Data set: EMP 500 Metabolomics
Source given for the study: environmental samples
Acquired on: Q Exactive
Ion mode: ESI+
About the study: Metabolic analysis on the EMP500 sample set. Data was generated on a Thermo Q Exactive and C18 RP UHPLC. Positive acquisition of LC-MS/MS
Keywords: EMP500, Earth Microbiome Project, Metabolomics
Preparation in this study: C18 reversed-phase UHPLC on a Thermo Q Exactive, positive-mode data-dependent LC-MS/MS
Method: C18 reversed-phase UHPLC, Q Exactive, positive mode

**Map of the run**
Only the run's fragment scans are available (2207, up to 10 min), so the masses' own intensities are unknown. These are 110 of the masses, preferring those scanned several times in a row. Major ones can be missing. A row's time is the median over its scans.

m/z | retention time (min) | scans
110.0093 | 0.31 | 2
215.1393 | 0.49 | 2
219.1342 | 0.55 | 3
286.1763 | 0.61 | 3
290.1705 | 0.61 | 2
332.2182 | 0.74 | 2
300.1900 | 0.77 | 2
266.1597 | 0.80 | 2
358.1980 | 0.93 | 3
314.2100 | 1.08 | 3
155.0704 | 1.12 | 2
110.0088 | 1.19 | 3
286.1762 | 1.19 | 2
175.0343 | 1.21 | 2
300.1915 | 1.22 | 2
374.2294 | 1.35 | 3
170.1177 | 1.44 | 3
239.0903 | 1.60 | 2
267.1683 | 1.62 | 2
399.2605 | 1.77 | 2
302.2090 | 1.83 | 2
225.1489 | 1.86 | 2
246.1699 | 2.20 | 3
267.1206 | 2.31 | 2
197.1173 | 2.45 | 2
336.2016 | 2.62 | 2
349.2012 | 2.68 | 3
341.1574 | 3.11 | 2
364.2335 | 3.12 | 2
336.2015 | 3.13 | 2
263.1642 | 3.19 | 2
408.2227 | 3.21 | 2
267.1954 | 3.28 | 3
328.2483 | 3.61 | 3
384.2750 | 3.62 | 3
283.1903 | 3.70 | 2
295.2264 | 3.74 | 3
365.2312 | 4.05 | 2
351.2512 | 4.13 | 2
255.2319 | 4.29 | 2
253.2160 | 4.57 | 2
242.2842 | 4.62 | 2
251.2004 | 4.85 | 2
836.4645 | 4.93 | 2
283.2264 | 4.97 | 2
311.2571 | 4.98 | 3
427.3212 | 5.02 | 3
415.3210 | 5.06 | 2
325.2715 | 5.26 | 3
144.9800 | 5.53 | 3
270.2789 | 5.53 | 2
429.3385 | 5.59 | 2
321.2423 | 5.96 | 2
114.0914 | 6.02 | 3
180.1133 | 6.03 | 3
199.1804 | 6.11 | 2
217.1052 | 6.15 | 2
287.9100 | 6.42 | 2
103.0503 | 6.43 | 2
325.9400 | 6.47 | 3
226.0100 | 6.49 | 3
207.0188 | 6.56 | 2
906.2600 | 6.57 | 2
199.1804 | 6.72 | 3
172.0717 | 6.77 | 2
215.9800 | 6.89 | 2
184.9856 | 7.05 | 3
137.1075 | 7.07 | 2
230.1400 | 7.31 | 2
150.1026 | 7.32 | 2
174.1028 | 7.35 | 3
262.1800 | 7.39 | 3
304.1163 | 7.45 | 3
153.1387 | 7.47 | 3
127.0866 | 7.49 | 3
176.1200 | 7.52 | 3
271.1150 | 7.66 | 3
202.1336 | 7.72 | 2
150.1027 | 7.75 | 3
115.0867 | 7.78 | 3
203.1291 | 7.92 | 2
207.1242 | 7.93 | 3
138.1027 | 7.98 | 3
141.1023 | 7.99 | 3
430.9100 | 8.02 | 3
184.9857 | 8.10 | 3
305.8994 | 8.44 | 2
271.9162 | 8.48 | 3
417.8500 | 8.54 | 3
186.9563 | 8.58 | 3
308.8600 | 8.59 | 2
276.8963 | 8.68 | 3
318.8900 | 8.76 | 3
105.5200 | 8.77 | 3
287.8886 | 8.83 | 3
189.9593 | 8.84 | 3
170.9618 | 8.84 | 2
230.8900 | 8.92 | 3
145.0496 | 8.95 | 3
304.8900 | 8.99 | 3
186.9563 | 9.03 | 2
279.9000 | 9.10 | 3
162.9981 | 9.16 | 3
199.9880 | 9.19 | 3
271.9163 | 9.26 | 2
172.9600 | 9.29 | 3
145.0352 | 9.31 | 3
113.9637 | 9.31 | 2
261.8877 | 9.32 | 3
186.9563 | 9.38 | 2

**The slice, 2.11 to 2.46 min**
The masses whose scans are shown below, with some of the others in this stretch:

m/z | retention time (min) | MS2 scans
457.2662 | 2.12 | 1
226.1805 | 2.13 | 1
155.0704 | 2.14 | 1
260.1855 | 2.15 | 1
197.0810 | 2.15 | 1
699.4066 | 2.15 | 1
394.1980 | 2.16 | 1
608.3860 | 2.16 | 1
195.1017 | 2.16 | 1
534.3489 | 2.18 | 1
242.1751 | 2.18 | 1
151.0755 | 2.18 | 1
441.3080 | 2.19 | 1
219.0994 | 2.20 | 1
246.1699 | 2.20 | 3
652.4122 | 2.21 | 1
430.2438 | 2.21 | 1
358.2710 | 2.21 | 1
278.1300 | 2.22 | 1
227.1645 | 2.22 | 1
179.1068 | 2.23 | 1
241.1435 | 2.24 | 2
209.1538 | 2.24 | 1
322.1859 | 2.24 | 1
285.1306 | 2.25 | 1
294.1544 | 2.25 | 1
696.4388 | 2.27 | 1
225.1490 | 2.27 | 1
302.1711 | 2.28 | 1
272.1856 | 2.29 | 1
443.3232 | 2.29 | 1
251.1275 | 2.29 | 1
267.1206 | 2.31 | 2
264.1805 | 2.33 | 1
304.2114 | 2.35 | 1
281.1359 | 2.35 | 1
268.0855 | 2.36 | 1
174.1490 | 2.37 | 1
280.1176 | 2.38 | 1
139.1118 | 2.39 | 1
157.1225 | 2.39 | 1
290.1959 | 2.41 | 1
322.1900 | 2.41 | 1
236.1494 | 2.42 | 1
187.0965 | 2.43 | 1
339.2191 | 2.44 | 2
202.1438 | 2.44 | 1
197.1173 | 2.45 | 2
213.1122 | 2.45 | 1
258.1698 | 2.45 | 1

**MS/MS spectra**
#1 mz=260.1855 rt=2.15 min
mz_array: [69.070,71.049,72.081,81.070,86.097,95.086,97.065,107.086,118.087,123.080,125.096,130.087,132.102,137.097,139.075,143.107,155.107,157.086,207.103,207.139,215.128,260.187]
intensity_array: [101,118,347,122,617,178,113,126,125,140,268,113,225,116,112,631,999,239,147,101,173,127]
Assigned product ions: 155.107 C9H15O2+, 143.107 C8H15O2+, 86.097 C5H12N+. Composition C13H26NO4+; not identified further. Class: Carboxylic acids and derivatives.

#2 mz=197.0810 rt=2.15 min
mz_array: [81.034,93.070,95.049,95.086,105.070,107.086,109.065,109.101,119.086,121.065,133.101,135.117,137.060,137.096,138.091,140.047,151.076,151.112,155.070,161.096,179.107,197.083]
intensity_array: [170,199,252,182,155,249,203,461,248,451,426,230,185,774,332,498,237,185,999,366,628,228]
Assigned product ions: 155.070 C8H11O3+, 121.065 C8H9O+, 109.101 C8H13+. Ion C10H13O4+, likely [M+H]+ of C10H12O4; structure open.
Candidates for C10H12O4 [M+H]+, with the chance of each:
0.14 3',5'-Dimethoxy-4'-hydroxyacetophenone, COc1cc(C(C)=O)cc(OC)c1O
0.04 1-(3-hydroxy-4,5-dimethoxyphenyl)ethanone, COc1cc(C(C)=O)cc(O)c1OC
0.82 none of these

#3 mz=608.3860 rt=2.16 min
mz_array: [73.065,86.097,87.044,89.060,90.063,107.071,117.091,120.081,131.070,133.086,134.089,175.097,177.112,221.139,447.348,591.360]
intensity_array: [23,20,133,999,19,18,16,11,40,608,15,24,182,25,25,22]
Peaks explained: 133.086 C6H13O3+, 89.060 C4H9O2+. C26H54O14, [M+NH4]+: HO-PEG13-OH or an isomer (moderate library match). OCCOCCOCCOCCOCCOCCOCCOCCOCCOCCOCCOCCOCCO

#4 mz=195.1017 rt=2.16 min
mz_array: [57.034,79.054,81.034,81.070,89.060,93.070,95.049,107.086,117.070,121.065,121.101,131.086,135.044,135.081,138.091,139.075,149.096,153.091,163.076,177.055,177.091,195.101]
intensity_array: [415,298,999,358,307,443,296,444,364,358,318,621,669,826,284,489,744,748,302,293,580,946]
Fragment formulas: 135.081 C9H11O+, 81.034 C5H5O+. Composition C11H15O3+; not identified further.

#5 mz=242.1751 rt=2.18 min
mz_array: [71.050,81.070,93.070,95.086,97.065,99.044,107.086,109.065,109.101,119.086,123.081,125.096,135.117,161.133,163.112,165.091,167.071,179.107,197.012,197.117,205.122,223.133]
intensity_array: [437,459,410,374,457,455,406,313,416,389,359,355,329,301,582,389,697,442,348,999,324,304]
Fragment formulas: 197.117 C11H17O3+, 163.112 C11H15O+. Composition C13H24NO3+; not identified further.

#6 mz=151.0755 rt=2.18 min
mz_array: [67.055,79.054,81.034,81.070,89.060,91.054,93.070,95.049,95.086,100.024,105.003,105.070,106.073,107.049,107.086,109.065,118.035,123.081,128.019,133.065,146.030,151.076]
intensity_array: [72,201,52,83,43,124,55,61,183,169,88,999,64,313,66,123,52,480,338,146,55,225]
Fragment formulas: 123.081 C8H11O+, 107.049 C7H7O+, 105.070 C8H9+, 79.054 C6H7+. Composition C9H11O2+; not identified further.

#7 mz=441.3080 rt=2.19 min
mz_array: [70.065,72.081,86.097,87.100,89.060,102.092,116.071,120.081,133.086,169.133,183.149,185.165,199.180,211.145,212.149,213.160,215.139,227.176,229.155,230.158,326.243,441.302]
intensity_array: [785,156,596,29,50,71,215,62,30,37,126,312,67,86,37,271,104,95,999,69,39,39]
Fragment formulas: 229.155 C11H21N2O3+, 70.065 C4H8N+. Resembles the [M+H]+ spectrum of diprotin A (CCC(C)C(N)C(=O)N1CCCC1C(=O)NC(C(=O)O)C(C)CC, m/z 342.2387); the precursor differs by +C5H9NO. That gives C22H40N4O5 ([M+H]+). The scaffold is a hypothesis.

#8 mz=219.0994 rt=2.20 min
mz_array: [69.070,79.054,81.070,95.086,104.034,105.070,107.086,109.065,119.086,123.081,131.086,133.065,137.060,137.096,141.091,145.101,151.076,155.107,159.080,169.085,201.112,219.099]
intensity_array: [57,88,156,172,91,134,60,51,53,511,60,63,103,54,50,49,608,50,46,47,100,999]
Composition C11H16NaO3+; not identified further. Another ion of the same compound would help confirm this.

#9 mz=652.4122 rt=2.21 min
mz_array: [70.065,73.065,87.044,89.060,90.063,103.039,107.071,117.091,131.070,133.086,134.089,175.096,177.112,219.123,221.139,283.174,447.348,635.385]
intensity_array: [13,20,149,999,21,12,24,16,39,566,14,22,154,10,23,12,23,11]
Fragment formulas: 221.139 C10H21O5+, 177.112 C8H17O4+, 133.086 C6H13O3+, 131.070 C6H11O3+, 89.060 C4H9O2+, 87.044 C4H7O2+. Formula C28H58O15, ion [M+NH4]+. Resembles HO-PEG14-OH (OCCOCCOCCOCCOCCOCCOCCOCCOCCOCCOCCOCCOCCOCCO) but not peak for peak; possibly an isomer.

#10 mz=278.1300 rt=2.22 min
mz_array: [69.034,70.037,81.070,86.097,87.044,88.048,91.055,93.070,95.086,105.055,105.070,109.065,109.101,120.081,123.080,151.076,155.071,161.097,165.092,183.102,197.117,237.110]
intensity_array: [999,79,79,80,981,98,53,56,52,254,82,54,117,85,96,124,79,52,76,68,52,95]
By mass alone: 120.081 C8H10N+, 109.101 C8H13+, 105.070 C8H9+, 86.097 C5H12N+, 69.034 C4H5O+. Formula candidates: C15H21NO2P+, score 0.28.

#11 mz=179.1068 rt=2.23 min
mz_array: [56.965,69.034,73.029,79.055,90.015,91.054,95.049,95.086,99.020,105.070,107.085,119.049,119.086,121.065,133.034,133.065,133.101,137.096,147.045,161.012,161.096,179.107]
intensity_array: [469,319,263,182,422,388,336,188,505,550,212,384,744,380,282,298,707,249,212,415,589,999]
Fragments: 161.096 C11H13O+, 133.101 C10H13+, 119.086 C9H11+, 119.049 C8H7O+, 105.070 C8H9+, 91.054 C7H7+. Composition C11H15O2+; not identified further.

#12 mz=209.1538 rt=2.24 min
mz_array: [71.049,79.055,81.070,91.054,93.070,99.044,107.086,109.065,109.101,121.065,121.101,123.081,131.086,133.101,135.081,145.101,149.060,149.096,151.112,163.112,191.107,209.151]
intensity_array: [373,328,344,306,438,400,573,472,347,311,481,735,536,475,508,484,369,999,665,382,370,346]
Assigned ions: 151.112 C10H15O+, 149.096 C10H13O+, 135.081 C9H11O+, 131.086 C10H11+, 123.081 C8H11O+, 107.086 C8H11+. Composition C13H21O2+; not identified further.

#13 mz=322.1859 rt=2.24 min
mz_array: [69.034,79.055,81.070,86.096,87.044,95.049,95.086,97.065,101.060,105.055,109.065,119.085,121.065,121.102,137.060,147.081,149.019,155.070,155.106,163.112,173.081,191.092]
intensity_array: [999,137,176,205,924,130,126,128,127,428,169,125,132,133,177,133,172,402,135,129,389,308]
Assigned ions: 155.070 C8H11O3+, 105.055 C4H9O3+, 87.044 C4H7O2+, 69.034 C4H5O+. Composition C14H28NO7+; not identified further.

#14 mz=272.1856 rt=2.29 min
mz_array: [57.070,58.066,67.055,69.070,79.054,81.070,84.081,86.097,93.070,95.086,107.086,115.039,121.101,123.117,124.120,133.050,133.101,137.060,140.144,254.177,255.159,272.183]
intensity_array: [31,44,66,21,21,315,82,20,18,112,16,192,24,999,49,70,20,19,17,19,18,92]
Assigned product ions: 133.050 C5H9O4+, 123.117 C9H15+, 115.039 C5H7O3+, 95.086 C7H11+, 84.081 C5H10N+, 81.070 C6H9+. Composition C14H26NO4+; not identified further.

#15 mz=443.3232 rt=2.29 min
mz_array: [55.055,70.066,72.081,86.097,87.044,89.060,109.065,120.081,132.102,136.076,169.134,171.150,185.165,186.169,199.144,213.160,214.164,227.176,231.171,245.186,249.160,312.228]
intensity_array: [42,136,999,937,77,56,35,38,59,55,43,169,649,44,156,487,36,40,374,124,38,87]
Fragment formulas: 185.165 C10H21N2O+, 86.097 C5H12N+, 72.081 C4H10N+. Ion C22H43N4O5+, likely [M+H]+ of C22H42N4O5; structure open.

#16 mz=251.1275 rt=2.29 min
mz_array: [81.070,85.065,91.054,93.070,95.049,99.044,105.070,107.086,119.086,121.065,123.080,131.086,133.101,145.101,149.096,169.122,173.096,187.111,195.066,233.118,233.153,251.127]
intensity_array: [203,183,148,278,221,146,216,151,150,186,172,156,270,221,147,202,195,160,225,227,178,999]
Assigned ions: 233.118 C14H17O3+, 195.066 C10H11O4+, 133.101 C10H13+, 93.070 C7H9+. Ion C14H19O4+, likely [M+H]+ of C14H18O4; structure open.

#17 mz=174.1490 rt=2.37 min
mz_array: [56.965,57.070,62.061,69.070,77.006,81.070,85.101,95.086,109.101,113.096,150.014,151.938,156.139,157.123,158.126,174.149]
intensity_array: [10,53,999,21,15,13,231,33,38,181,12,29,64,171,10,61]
Assigned product ions: 85.101 C6H13+, 62.061 C2H8NO+. Ion C9H20NO2+, likely [M+H]+ of C9H19NO2; structure open.
Candidates for C9H19NO2 [M+H]+, with the chance of each:
0.18 N-(2-hydroxyethyl)heptanamide, CCCCCCC(=O)NCCO
0.13 2-aminoethyl heptanoate, CCCCCCC(=O)OCCN
0.69 none of these

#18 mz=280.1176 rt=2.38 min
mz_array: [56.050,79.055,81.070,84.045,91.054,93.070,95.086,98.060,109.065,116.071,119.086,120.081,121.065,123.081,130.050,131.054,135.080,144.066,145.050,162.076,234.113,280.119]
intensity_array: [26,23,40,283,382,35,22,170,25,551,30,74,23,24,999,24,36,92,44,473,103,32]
Peaks explained: 162.076 C6H12NO4+, 130.050 C5H8NO3+, 116.071 C5H10NO2+. Ion C14H18NO5+, likely [M+H]+ of C14H17NO5; structure open. Class: Carboxylic acids and derivatives.
Candidates for C14H17NO5 [M+H]+, with the chance of each:
0.10 5-methoxy-5-oxo-2-[(2-phenylacetyl)amino]pentanoic acid, COC(=O)CCC(NC(=O)Cc1ccccc1)C(=O)O
0.06 2-[(2-phenylacetyl)amino]hexanedioic acid, O=C(O)CCCC(NC(=O)Cc1ccccc1)C(=O)O
0.84 none of these

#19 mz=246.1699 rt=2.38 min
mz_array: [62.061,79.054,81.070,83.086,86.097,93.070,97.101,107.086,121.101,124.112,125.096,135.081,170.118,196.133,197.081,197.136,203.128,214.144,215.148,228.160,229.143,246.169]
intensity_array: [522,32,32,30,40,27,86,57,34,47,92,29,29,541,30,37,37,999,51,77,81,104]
Fragments: 214.144 C11H20NO3+, 196.133 C11H18NO2+. Composition C12H24NO4+; not identified further.

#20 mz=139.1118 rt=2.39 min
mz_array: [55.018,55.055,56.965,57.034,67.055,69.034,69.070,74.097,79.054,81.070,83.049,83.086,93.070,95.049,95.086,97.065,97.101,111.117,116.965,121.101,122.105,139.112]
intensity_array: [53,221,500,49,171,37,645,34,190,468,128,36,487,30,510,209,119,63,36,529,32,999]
Fragments: 95.086 C7H11+, 93.070 C7H9+, 81.070 C6H9+, 69.070 C5H9+. Composition C9H15O+; not identified further.

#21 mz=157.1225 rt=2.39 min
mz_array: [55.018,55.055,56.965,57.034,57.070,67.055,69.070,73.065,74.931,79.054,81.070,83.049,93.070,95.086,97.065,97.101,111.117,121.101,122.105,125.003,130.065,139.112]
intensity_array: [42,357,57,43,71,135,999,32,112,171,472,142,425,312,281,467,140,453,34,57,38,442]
Elutes with scan 17, and together they fit one molecule, C9H19NO2, as [M+H]+ there and [M+H-NH3]+ here. The ion is then C9H17O2+.

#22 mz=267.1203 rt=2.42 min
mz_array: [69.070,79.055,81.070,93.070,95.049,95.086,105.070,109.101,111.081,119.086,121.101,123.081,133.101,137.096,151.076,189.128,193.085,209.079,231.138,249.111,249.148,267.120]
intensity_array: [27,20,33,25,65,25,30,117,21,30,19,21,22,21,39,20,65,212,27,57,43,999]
Fragments: 249.111 C12H18NaO4+, 209.079 C9H14NaO4+, 109.101 C8H13+, 95.049 C6H7O+. Ion C12H20NaO5+, likely [M+Na]+ of C12H20O5; structure open.

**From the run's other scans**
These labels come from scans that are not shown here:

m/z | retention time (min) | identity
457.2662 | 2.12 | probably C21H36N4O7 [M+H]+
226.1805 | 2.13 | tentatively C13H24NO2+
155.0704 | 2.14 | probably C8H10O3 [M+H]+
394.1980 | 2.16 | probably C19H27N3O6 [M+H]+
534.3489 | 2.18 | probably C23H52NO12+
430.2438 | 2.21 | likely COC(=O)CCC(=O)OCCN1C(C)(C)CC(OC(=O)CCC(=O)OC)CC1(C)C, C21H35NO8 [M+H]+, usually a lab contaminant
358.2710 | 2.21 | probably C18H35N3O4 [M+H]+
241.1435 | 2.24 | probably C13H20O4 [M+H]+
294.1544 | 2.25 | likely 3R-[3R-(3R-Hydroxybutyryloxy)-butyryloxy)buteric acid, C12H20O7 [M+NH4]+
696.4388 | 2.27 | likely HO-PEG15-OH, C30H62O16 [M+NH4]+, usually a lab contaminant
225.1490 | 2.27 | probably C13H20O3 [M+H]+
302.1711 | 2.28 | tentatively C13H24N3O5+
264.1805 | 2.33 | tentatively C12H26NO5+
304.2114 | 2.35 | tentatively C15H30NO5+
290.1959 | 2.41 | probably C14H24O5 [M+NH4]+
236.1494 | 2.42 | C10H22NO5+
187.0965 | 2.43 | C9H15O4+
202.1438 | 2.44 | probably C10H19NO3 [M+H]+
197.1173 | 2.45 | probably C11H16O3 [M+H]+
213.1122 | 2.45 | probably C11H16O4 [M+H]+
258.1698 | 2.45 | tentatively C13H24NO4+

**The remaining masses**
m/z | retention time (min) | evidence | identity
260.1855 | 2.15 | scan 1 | C13H26NO4+
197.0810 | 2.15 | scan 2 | probably C10H12O4 [M+H]+
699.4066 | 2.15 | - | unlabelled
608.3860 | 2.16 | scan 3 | tentatively HO-PEG13-OH or an isomer, C26H54O14 [M+NH4]+, usually a lab contaminant
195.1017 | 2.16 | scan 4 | C11H15O3+
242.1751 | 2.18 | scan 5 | C13H24NO3+
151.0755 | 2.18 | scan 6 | C9H11O2+
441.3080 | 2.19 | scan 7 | probably C22H40N4O5 [M+H]+
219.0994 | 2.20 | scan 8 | probably C11H16NaO3+
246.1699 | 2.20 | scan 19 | C12H24NO4+
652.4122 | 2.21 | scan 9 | tentatively HO-PEG14-OH or an isomer, C28H58O15 [M+NH4]+, usually a lab contaminant
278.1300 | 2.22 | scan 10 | unlabelled
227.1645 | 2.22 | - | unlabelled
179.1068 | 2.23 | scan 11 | C11H15O2+
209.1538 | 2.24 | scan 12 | C13H21O2+
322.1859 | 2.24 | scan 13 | C14H28NO7+
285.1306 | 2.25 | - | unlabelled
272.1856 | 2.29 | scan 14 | C14H26NO4+
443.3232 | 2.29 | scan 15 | probably C22H42N4O5 [M+H]+
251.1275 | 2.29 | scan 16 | probably C14H18O4 [M+H]+
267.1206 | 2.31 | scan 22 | probably C12H20O5 [M+Na]+
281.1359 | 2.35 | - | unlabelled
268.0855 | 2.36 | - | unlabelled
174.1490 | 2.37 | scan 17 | probably C9H19NO2 [M+H]+
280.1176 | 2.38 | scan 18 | probably C14H17NO5 [M+H]+
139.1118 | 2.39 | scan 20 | C9H15O+
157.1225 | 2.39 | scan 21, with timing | probably [M+H-NH3]+ of the molecule that gives 174.1490 (C9H19NO2)
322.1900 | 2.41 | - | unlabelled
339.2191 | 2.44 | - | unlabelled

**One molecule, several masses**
- At 2.37 min, 2 masses probably come from one molecule, C9H19NO2: 174.1490 [M+H]+ and 157.1225 [M+H-NH3]+.